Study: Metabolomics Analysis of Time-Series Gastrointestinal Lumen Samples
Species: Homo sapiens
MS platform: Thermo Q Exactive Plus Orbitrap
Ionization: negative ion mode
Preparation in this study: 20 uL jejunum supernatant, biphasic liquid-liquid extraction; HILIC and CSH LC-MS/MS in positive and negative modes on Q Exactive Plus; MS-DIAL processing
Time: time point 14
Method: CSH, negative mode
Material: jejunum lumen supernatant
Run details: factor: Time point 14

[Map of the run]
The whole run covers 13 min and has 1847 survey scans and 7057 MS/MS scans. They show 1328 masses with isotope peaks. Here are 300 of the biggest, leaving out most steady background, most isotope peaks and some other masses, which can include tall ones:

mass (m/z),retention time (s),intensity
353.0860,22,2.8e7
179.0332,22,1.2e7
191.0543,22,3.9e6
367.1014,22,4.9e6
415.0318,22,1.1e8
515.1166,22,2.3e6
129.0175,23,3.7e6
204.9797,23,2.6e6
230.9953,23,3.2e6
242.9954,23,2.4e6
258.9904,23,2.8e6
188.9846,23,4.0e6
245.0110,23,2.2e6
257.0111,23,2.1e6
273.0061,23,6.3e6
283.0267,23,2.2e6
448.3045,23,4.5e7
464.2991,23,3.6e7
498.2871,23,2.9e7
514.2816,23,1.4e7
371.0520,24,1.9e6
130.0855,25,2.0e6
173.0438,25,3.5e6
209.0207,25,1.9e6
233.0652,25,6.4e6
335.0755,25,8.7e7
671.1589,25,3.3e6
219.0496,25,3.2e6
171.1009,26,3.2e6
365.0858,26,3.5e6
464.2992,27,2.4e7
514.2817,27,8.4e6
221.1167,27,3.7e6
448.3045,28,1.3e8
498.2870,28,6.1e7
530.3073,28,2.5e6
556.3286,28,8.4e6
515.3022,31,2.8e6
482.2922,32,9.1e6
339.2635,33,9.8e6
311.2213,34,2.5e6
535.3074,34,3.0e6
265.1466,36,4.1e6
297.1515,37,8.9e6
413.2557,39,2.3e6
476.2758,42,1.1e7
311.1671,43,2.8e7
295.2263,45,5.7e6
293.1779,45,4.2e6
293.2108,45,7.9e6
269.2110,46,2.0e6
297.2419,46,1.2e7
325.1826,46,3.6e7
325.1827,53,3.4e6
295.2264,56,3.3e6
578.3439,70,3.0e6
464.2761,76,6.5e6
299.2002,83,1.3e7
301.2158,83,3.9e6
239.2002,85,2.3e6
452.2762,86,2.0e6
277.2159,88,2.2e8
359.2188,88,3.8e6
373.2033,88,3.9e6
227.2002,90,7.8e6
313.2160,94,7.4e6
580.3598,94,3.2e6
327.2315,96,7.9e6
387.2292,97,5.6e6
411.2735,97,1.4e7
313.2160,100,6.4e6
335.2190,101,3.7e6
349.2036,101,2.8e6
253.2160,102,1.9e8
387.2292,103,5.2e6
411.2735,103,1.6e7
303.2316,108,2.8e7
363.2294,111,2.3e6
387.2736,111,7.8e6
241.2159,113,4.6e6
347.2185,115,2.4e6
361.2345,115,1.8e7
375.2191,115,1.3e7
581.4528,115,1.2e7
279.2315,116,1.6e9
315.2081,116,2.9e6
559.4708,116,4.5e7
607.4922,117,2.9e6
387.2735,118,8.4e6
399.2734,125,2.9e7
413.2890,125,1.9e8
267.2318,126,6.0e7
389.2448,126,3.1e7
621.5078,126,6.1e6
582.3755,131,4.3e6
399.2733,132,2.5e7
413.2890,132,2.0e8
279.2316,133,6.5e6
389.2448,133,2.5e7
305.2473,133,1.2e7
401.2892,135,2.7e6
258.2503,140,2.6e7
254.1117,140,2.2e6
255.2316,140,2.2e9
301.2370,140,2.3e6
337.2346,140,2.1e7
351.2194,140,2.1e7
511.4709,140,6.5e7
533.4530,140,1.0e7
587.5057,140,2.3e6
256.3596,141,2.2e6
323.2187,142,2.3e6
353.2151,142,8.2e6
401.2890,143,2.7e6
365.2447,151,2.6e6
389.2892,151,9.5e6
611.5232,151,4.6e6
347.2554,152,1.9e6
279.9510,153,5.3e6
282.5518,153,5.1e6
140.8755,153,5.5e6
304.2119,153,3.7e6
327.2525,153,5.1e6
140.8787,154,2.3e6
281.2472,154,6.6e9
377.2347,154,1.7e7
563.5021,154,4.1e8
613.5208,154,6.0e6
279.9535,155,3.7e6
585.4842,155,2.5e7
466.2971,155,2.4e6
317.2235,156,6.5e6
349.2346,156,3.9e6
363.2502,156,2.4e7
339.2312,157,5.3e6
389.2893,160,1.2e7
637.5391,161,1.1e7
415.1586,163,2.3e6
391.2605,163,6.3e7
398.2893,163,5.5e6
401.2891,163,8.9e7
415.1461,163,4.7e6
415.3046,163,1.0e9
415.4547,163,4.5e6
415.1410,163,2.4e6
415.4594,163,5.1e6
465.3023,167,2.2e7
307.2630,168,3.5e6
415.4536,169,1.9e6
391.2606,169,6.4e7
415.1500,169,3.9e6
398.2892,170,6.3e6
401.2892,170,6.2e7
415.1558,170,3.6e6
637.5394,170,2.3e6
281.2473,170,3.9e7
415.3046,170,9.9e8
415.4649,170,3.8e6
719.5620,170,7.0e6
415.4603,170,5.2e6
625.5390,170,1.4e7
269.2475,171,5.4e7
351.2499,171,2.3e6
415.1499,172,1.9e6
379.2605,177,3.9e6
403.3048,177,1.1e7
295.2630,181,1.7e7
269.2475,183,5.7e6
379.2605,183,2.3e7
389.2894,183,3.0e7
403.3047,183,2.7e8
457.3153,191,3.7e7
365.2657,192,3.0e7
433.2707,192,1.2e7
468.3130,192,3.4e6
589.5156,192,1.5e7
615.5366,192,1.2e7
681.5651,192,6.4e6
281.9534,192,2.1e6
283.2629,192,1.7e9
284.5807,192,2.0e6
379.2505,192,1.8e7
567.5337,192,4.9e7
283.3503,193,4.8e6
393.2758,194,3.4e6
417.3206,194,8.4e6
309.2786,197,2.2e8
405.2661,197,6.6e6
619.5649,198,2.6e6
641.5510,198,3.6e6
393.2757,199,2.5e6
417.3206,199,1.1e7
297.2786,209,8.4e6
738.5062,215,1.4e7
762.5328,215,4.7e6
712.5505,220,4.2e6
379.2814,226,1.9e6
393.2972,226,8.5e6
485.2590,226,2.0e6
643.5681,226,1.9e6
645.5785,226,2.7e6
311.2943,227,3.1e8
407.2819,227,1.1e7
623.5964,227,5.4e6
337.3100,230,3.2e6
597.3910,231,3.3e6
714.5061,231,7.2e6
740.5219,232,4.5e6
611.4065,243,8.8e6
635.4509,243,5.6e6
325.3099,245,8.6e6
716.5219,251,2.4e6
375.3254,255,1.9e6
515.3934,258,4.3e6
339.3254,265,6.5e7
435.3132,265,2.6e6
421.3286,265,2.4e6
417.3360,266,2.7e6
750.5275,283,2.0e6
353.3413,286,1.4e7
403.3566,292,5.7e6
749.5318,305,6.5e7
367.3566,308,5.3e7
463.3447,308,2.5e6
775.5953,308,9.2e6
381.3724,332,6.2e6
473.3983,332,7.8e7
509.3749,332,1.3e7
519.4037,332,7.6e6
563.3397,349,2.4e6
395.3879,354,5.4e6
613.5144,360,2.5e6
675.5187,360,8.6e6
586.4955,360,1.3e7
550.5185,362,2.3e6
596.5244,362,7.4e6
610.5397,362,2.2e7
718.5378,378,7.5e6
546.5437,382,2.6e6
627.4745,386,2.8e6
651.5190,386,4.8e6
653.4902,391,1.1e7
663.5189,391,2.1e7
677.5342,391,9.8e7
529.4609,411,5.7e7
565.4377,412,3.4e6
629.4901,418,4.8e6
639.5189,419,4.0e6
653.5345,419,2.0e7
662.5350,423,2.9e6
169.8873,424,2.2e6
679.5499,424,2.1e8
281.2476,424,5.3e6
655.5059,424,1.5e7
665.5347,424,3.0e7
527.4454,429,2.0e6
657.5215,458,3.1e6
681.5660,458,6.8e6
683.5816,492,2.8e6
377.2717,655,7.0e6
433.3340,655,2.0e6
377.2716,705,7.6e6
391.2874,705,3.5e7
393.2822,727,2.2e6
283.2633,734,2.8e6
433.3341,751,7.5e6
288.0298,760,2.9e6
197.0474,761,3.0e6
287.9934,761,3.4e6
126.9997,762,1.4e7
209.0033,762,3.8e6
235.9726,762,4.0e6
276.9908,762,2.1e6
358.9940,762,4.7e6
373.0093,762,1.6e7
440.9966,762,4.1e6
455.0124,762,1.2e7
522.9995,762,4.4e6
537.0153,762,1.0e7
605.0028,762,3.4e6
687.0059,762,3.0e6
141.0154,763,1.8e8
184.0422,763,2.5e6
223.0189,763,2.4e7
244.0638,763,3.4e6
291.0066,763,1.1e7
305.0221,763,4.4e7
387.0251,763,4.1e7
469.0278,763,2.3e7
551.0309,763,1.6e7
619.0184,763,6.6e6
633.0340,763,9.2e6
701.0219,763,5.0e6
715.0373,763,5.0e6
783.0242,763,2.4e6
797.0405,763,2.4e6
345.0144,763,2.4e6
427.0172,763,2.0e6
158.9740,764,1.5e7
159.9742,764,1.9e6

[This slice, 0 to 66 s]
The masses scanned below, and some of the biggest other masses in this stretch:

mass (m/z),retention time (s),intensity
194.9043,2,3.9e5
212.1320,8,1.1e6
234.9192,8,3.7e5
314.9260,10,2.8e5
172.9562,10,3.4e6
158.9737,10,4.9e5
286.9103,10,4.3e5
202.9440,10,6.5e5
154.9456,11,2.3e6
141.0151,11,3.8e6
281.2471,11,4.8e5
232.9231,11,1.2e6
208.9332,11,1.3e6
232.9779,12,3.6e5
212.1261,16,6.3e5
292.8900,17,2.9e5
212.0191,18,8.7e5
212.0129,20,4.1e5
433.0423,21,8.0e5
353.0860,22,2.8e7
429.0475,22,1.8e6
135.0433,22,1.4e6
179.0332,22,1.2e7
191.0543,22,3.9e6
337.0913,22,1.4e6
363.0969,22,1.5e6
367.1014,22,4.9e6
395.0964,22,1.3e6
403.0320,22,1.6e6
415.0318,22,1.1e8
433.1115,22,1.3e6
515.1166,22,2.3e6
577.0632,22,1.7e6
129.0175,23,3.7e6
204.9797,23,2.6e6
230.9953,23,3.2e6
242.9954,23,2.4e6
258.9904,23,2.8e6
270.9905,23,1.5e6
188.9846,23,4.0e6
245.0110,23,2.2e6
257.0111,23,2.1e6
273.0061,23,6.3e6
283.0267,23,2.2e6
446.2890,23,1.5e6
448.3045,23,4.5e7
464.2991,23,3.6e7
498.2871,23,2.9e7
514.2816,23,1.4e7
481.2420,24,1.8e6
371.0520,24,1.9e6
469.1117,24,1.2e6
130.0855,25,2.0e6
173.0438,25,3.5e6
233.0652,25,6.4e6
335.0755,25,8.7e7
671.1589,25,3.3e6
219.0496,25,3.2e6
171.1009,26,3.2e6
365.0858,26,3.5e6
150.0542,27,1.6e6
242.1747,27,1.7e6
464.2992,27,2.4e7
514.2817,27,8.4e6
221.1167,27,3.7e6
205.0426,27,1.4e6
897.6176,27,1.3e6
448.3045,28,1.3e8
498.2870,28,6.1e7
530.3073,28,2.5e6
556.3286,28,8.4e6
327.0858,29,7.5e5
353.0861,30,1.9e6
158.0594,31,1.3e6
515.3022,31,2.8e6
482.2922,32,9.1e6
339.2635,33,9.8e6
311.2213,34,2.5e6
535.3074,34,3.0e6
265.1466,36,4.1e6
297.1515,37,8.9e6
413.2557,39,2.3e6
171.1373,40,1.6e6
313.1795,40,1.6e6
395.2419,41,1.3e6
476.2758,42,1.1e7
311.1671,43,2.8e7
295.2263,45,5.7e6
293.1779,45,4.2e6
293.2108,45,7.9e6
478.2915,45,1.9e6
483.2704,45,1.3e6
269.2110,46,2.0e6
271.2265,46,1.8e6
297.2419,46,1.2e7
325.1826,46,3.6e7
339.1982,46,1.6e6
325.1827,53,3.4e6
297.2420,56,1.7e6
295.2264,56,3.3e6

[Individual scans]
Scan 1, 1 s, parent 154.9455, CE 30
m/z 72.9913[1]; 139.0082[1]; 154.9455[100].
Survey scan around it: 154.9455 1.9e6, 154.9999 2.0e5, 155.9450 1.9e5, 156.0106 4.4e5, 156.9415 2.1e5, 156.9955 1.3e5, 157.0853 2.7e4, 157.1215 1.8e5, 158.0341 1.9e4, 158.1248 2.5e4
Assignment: Tentative composition C7HCl2-. May be an in-source fragment.

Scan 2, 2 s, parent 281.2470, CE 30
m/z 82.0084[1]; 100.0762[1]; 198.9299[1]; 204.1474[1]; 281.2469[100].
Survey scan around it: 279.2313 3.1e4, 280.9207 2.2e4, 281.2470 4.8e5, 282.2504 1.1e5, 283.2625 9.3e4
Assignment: Tentative composition C18H33O2-.

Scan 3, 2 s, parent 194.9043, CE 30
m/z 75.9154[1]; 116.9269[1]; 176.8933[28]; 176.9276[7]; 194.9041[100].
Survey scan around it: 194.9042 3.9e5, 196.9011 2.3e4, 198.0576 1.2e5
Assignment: Likely inorganic or metal-containing ion. (p = 0.80)

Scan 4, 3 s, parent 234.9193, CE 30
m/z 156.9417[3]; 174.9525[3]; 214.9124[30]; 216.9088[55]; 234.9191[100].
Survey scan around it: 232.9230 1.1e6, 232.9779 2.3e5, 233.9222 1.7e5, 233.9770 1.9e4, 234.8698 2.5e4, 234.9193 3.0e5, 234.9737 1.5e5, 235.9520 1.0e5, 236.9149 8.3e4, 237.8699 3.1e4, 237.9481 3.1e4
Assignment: Neutral losses: H2O to 216.9088, HF to 214.9124.

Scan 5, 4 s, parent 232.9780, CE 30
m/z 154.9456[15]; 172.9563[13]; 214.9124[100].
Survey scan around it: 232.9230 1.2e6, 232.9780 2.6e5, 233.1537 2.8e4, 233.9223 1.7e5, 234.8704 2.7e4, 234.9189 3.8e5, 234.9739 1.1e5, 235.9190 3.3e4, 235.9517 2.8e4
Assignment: Likely inorganic or metal-containing ion. (p = 0.80) The spectrum may be mixed.

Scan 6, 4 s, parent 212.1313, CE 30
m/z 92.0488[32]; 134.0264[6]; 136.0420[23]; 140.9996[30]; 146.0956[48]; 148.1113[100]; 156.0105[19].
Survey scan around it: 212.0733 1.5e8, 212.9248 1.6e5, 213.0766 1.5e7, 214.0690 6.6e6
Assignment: Unassigned. The spectrum may be mixed.

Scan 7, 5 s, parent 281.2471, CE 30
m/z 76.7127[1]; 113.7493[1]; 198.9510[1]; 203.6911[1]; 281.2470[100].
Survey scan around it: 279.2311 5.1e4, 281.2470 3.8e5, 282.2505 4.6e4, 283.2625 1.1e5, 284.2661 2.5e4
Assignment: Tentative composition C18H33O2-. This scan alone may not settle the call.

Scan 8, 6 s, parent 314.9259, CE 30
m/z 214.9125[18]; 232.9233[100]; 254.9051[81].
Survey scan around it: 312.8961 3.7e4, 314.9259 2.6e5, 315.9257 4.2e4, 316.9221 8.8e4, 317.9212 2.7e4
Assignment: Likely inorganic or metal-containing ion. (p = 0.80)

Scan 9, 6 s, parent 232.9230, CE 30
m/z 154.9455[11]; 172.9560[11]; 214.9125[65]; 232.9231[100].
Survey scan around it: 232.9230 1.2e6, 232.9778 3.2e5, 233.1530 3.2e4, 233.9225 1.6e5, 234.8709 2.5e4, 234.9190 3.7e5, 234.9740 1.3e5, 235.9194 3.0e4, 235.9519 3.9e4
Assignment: Likely inorganic or metal-containing ion. (p = 0.80)

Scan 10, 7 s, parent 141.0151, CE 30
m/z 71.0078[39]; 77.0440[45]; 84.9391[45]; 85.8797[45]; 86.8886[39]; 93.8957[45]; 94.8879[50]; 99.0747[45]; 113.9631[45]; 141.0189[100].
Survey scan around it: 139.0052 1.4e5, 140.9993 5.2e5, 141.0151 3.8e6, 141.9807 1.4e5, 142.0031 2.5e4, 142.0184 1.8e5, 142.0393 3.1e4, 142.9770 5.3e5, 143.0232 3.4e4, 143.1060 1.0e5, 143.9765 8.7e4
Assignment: Likely inorganic or metal-containing ion. (p = 0.65)

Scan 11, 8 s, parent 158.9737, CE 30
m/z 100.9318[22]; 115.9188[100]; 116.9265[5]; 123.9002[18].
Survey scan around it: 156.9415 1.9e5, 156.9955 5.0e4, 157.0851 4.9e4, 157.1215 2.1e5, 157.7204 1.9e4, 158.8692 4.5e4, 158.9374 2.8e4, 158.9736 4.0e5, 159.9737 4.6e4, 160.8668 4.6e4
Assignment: Likely inorganic or metal-containing ion. (p = 0.80)

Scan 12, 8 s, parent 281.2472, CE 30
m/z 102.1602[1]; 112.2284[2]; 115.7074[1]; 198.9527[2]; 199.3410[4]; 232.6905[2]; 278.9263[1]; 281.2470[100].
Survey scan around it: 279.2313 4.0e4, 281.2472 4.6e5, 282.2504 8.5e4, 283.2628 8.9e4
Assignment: Tentative composition C18H33O2-. This scan alone may not settle the call.

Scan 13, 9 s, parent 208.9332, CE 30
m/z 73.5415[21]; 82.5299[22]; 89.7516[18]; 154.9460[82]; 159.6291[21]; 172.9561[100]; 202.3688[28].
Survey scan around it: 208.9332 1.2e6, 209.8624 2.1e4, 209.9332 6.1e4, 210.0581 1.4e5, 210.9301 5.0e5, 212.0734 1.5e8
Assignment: The ion is C7H4Cl3O-. This scan alone may not settle the call.

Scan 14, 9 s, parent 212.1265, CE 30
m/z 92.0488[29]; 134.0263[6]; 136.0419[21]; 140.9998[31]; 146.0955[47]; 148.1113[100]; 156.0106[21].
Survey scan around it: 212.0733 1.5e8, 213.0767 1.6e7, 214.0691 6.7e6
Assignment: Neutral losses: CH2O2 + H2O to 148.1113. The spectrum may be mixed.

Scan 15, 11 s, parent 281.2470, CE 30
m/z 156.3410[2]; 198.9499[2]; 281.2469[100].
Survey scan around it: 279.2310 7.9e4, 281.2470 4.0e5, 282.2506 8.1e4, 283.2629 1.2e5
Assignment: Tentative composition C18H33O2-. This scan alone may not settle the call.

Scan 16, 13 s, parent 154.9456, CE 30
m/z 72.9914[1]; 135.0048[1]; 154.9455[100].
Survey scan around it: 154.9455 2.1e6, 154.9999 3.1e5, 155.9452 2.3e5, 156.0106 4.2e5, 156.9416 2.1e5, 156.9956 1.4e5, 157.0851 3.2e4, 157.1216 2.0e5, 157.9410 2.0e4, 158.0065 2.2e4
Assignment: Tentative composition C7HCl2-. May be an in-source fragment.

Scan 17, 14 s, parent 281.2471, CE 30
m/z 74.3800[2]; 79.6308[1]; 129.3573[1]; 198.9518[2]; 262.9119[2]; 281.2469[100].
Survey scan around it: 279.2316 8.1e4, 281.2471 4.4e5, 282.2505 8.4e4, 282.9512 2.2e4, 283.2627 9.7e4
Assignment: Tentative composition C18H33O2-. This scan alone may not settle the call.

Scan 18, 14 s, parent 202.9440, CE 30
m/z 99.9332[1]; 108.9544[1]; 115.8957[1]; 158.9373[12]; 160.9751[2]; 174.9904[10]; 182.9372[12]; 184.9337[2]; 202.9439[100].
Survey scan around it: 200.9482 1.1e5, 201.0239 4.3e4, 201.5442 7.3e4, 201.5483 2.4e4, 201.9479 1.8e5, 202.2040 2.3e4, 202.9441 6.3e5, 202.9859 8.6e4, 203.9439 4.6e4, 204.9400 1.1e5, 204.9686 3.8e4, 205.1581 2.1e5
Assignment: Likely inorganic or metal-containing ion. (p = 0.80)

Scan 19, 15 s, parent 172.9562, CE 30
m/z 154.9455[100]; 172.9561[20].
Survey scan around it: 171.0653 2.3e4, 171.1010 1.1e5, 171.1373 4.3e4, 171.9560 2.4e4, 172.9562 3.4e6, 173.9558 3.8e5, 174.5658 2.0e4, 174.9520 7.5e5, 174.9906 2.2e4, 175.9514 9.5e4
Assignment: Tentative composition C7H3Cl2O-. May be an in-source fragment. (p = 0.88)

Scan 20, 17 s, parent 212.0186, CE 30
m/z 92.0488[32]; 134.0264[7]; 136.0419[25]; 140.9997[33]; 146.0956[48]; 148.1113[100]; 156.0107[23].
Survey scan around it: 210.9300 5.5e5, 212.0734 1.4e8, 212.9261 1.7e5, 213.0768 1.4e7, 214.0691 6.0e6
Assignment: No confident match or formula. The spectrum may be mixed.

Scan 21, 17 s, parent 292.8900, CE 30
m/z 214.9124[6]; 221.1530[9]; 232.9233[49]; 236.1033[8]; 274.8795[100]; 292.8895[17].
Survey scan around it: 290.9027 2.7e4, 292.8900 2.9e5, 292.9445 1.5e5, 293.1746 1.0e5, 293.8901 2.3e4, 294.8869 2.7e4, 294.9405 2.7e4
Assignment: Likely inorganic or metal-containing ion. (p = 0.80)

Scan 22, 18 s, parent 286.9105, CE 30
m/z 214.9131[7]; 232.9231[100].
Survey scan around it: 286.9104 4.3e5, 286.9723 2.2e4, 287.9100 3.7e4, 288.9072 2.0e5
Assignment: Likely metal adduct ion. (p = 0.62)

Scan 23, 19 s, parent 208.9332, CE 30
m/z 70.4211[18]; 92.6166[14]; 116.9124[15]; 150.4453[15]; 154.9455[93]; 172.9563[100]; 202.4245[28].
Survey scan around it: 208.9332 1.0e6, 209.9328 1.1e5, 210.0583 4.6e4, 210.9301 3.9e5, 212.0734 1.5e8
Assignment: Ion C7H4Cl3O-, likely [M-H]- of C7H5Cl3O; structure open. This scan alone may not settle the call. (p = 0.77).
Peaks: 172.9563: C7H3Cl2O- (HCl lost)

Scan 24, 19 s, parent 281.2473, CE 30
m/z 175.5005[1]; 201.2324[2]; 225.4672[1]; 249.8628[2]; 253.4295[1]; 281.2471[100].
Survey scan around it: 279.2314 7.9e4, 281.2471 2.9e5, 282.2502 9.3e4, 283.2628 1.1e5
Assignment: Tentative composition C18H33O2-. This scan alone may not settle the call.

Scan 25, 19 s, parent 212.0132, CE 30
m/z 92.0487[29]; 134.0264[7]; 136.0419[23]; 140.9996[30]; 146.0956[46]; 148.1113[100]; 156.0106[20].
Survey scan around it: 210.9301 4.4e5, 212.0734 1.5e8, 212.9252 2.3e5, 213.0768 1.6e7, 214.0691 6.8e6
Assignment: Unknown. The spectrum may be mixed.

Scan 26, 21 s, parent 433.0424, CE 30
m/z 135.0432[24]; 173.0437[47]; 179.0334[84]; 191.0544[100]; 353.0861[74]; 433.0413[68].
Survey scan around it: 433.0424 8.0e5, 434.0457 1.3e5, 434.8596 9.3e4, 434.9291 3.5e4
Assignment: Ion C16H17O12S-, likely [M-H]- of C16H18O12S; structure open. (p = 0.96). Class: Organooxygen compounds.
Peaks: 135.0432: C8H7O2- | 173.0437: C7H9O5- | 179.0334: C9H7O4- | 191.0544: C7H11O6- | 353.0861: C16H17O9- (SO3 lost) | 433.0413: precursor

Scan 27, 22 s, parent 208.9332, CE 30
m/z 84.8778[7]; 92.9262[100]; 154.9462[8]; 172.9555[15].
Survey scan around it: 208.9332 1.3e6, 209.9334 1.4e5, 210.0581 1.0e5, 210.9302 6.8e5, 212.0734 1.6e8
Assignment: Tentative composition C7H4Cl3O-. This scan alone may not settle the call. Some main peaks are unassigned, so the spectrum may be mixed.

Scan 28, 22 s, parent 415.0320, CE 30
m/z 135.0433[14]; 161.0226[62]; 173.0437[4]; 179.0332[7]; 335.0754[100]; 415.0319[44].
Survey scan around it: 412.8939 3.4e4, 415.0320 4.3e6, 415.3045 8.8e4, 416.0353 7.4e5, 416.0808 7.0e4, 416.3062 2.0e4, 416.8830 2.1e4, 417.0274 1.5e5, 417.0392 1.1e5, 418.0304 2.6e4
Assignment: Tentative composition C16H15O11S-. (p = 0.58).
Chance of each structure for C16H16O11S [M-H]-: O=C(C=Cc1ccc(O)c(O)c1)OC1CC(C(=O)O)=CC(O)C1OS(=O)(=O)O: 27% | not listed: 73%
Peaks: 135.0433: C8H7O2- | 161.0226: C9H5O3- | 173.0437: C7H9O5- | 179.0332: C9H7O4- | 335.0754: C16H15O8- (SO3 lost) | 415.0319: precursor

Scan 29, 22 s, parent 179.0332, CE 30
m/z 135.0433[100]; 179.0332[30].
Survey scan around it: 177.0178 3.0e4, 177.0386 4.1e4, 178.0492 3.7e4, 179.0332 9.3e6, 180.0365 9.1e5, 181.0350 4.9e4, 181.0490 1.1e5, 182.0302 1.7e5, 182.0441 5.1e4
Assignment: Ion C9H7O4-, likely [M-H]- of C9H8O4; structure open. This scan alone may not settle the call. (p = 0.80).
Peaks: 135.0433: C8H7O2- (CO2 lost) | 179.0332: precursor

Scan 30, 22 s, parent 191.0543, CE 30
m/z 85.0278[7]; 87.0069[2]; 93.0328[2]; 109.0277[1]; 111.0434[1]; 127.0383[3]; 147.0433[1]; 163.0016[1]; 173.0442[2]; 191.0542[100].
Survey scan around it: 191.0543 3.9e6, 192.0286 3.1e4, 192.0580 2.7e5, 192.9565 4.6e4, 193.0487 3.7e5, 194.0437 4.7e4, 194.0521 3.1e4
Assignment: The ion is C7H11O6-. This scan alone may not settle the call.

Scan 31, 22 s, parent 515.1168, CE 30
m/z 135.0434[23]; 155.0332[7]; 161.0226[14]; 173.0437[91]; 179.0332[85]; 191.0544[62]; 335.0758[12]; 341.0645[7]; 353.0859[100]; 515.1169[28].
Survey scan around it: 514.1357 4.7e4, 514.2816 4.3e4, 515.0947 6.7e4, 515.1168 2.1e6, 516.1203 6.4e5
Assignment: Neutral formula C25H24O12 ([M-H]-); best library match 3,4-di-O-caffeoylquinic acid, SMILES O=C(C=Cc1ccc(O)c(O)c1)OC1CC(O)(C(=O)O)CC(O)C1OC(=O)C=Cc1ccc(O)c(O)c1. (Organooxygen compounds).
Peaks: 135.0434: C8H7O2- (*C=Cc1ccc(O)c(O)c1) | 155.0332: C7H7O4- | 161.0226: C9H5O3- (*C(=O)C=Cc1ccc(O)c(O)c1) | 173.0437: C7H9O5- | 179.0332: C9H7O4- caffeate | 191.0544: C7H11O6- quinate | 335.0758: C16H15O8- (C9H8O4 lost) | 353.0859: C16H17O9- (C9H6O3 lost) | 515.1169: precursor

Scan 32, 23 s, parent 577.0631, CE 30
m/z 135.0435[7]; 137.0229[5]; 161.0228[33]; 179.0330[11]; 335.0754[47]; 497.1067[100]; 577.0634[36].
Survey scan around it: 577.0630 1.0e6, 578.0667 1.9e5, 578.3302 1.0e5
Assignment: Ion C25H21O14S-, likely [M-H]- of C25H22O14S; structure open. (p = 0.98).
Chance of each structure for C25H22O14S [M-H]-: O=C(C=Cc1ccc(OS(=O)(=O)O)c(O)c1)OC1CC2(O)CC(OC2=O)C1OC(=O)C=Cc1ccc(O)c(O)c1 (in silico): 4% | O=C(C=Cc1ccc(O)c(O)c1)OC1C=C(C(=O)O)CC(OC(=O)C=Cc2ccc(OS(=O)(=O)O)c(O)c2)C1O (in silico): 3% | O=C(C=Cc1ccc(O)c(OS(=O)(=O)O)c1)OC1CC2(O)CC(OC2=O)C1OC(=O)C=Cc1ccc(O)c(O)c1 (in silico): 3% | not listed: 90%
Peaks: 135.0435: C8H7O2- | 137.0229: C7H5O3- | 161.0228: C9H5O3- | 179.0330: C9H7O4- | 335.0754: C16H15O8- | 497.1067: C25H21O11- (SO3 lost) | 577.0634: precursor

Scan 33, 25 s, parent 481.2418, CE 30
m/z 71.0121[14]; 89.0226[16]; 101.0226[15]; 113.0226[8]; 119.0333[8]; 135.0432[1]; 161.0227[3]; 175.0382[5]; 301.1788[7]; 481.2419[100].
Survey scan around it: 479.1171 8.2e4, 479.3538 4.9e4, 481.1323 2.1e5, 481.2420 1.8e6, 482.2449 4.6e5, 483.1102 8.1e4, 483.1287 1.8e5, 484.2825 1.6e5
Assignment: Ion C25H37O9-, likely [M-H]- of C25H38O9; structure open.

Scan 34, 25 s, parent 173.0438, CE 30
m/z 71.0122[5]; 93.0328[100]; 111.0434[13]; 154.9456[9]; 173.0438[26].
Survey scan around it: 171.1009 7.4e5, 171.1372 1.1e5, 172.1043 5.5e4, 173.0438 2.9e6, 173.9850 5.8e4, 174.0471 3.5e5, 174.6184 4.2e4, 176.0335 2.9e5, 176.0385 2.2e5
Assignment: Tentative composition C7H9O5-. This ion alone may not settle the call. Some main peaks are unassigned, so the spectrum may be mixed.

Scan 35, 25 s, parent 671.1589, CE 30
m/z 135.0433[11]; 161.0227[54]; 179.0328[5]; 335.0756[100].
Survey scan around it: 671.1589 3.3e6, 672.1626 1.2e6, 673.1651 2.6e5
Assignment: The ion is C32H31O16-. (p = 0.99). Class: Cinnamic acids and derivatives.
Peaks: 135.0433: C8H7O2- | 161.0227: C9H5O3- | 179.0328: C9H7O4- | 335.0756: C16H15O8-

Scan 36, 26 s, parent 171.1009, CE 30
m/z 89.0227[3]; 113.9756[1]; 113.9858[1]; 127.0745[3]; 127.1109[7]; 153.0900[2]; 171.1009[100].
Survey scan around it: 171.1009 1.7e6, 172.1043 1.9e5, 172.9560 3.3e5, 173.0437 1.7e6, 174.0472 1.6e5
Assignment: The ion is C9H15O3-. (p = 0.91).
Peaks: 89.0227: C3H5O3- (C6H10 lost) | 127.0745: C7H11O2- (C2H4O lost) | 127.1109: C8H15O- (CO2 lost) | 153.0900: C9H13O2- (H2O lost) | 171.1009: precursor

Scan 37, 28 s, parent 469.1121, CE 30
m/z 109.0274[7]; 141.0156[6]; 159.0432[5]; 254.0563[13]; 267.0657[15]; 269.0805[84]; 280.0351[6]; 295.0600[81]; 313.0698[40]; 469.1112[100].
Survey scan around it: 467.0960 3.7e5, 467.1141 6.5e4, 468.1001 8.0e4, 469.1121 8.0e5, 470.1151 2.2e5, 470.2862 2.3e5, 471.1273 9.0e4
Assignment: Ion C24H21O10-, likely [M-H]- of C24H22O10; structure open. (p = 0.74).
Peaks: 159.0432: C10H7O2- | 254.0563: C15H10O4-• | 267.0657: C16H11O4- | 269.0805: C16H13O4- | 295.0600: C17H11O5- (C7H10O5 lost) | 313.0698: C17H13O6- (C7H8O4 lost) | 469.1112: precursor

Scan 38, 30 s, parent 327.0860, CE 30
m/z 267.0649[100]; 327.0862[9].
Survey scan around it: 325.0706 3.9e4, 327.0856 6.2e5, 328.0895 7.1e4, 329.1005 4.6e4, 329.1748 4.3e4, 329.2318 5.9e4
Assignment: Tentative composition C18H15O6-. (p = 0.71).
Peaks: 267.0649: C16H11O4- (C2H4O2 lost) | 327.0862: precursor

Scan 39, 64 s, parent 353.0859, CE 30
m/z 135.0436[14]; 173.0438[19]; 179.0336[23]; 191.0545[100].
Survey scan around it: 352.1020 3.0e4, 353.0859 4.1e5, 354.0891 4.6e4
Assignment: [M-H]- of C16H18O9, probably Chlorogenic Acid, O=C(C=Cc1ccc(O)c(O)c1)OC1CC(O)(C(=O)O)CC(O)C1O. (p = 0.73). Class: Cinnamic acids and derivatives.
Chance of each structure for C16H18O9 [M-H]-: Chlorogenic Acid, O=C(C=Cc1ccc(O)c(O)c1)OC1CC(O)(C(=O)O)CC(O)C1O: 73% | 1-Caffeoylquinic acid, O=C(C=Cc1ccc(O)c(O)c1)OC1(C(=O)O)CC(O)C(O)C(O)C1: 5% | Cryptochlorogenic acid, O=C(C=Cc1ccc(O)c(O)c1)OC1C(O)CC(O)(C(=O)O)CC1O: 5% | not listed: 17%
Peaks: 135.0436: C8H7O2- (*C=Cc1ccc(O)c(O)c1) | 173.0438: C7H9O5- (*C1CC(O)(C(=O)O)CC(O)C1O) | 179.0336: C9H7O4- caffeate | 191.0545: C7H11O6- quinate

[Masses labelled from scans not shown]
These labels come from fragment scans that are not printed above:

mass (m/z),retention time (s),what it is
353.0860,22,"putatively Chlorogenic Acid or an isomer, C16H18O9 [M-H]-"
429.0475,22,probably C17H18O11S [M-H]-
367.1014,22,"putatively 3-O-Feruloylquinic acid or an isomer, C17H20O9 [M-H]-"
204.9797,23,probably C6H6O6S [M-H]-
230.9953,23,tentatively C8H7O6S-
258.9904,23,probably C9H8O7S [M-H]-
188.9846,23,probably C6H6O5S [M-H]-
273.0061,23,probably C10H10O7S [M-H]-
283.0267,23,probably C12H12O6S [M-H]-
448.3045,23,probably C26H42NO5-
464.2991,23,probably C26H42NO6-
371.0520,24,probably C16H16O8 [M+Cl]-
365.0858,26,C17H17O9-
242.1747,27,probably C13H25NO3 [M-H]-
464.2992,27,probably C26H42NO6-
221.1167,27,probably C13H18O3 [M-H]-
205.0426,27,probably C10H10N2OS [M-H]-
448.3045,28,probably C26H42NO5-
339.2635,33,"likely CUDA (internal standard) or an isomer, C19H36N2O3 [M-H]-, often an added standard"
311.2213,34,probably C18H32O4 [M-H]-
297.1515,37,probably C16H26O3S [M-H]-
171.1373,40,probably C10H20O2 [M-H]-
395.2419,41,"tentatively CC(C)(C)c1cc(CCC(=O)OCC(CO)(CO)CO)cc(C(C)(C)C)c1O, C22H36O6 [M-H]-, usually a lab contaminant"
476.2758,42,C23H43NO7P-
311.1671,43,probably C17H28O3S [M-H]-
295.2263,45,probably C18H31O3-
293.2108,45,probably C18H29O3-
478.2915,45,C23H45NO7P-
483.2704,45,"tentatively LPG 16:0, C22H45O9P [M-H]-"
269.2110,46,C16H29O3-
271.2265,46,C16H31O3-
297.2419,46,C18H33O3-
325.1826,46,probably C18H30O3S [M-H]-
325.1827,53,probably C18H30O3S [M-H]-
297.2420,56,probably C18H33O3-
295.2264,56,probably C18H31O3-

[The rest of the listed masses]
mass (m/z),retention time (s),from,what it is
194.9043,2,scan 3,probably an inorganic or metal-containing ion
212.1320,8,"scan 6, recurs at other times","unlabelled (perhaps background, or a peak's tail)"
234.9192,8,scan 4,unlabelled
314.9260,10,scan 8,probably an inorganic or metal-containing ion
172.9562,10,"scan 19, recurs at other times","tentatively C7H3Cl2O- (perhaps background, or a peak's tail)"
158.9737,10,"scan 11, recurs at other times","probably an inorganic or metal-containing ion (perhaps background, or a peak's tail)"
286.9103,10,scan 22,probably a metal adduct ion
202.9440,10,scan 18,probably an inorganic or metal-containing ion
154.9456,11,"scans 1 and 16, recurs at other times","tentatively C7HCl2- (perhaps background, or a peak's tail)"
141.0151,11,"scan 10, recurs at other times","probably an inorganic or metal-containing ion (perhaps background, or a peak's tail)"
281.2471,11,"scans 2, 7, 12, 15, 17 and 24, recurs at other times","tentatively C18H33O2- (perhaps background, or a peak's tail)"
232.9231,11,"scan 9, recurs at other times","probably an inorganic or metal-containing ion (perhaps background, or a peak's tail)"
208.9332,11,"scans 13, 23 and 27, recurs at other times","probably C7H5Cl3O [M-H]- (perhaps background, or a peak's tail)"
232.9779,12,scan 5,probably an inorganic or metal-containing ion
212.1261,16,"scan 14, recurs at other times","unlabelled (perhaps background, or a peak's tail)"
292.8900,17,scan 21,probably an inorganic or metal-containing ion
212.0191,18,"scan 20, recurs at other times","unlabelled (perhaps background, or a peak's tail)"
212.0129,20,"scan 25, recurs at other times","unlabelled (perhaps background, or a peak's tail)"
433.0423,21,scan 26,probably C16H18O12S [M-H]-
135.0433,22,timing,"probably an in-source fragment of the molecule that gives 515.1166 (putatively 3,4-di-O-caffeoylquinic acid)"
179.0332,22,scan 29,probably C9H8O4 [M-H]-
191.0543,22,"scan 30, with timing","C7H11O6-, probably an in-source fragment of the molecule that gives 515.1166 (putatively 3,4-di-O-caffeoylquinic acid)"
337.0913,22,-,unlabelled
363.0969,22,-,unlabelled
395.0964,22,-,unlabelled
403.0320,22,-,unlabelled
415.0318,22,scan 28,tentatively C16H15O11S-
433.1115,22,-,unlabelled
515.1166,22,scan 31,"putatively 3,4-di-O-caffeoylquinic acid, C25H24O12 [M-H]-"
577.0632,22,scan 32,probably C25H22O14S [M-H]-
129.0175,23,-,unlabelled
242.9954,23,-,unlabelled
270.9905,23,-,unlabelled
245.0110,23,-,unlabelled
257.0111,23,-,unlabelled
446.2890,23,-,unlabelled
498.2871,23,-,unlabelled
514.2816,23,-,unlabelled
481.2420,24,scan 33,probably C25H38O9 [M-H]-
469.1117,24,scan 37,probably C24H22O10 [M-H]-
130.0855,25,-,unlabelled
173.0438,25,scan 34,"tentatively C7H9O5- (the spectrum may be mixed), which with 219.0496 and 233.0652 fits [M-H]- of C7H10O5"
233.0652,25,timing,probably [M+CH3COO]- of the molecule that gives 173.0438 (tentatively C7H10O5)
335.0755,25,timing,probably [M-H]- of the molecule that gives 371.0520 (C16H16O8)
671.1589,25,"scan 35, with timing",probably [2M-H]- of the molecule that gives 371.0520 (C16H16O8)
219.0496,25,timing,probably [M+HCOO]- of the molecule that gives 173.0438 (tentatively C7H10O5)
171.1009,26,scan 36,C9H15O3-
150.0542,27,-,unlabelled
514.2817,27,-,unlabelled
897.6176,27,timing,probably [2M-H]- of the molecule that gives 448.3045 (C26H43NO5)
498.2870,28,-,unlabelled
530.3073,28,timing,probably [M-H+CH3COONa]- of the molecule that gives 448.3045 (C26H43NO5)
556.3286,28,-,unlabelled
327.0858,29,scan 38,tentatively C18H15O6-
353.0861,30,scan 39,"likely Chlorogenic Acid, C16H18O9 [M-H]-"
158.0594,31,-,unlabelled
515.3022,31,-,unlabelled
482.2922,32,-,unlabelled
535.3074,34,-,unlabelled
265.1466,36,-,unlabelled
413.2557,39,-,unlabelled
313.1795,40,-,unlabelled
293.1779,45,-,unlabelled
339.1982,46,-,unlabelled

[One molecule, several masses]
- At 22 s, 3 masses probably come from one molecule, putatively 3,4-di-O-caffeoylquinic acid (C25H24O12): 515.1166 [M-H]-, 135.0433 fragment and 191.0543 fragment.
- At 24 s, 3 masses probably come from one molecule, C16H16O8: 371.0520 [M+Cl]-, 335.0755 [M-H]- and 671.1589 [2M-H]-.
- At 25 s, 3 masses probably come from one molecule, C7H10O5: 173.0438 [M-H]-, 219.0496 [M+HCOO]- and 233.0652 [M+CH3COO]-.
- At 28 s, 3 masses probably come from one molecule, C26H43NO5: 448.3045 [M-H]-, 530.3073 [M-H+CH3COONa]- and 897.6176 [2M-H]-.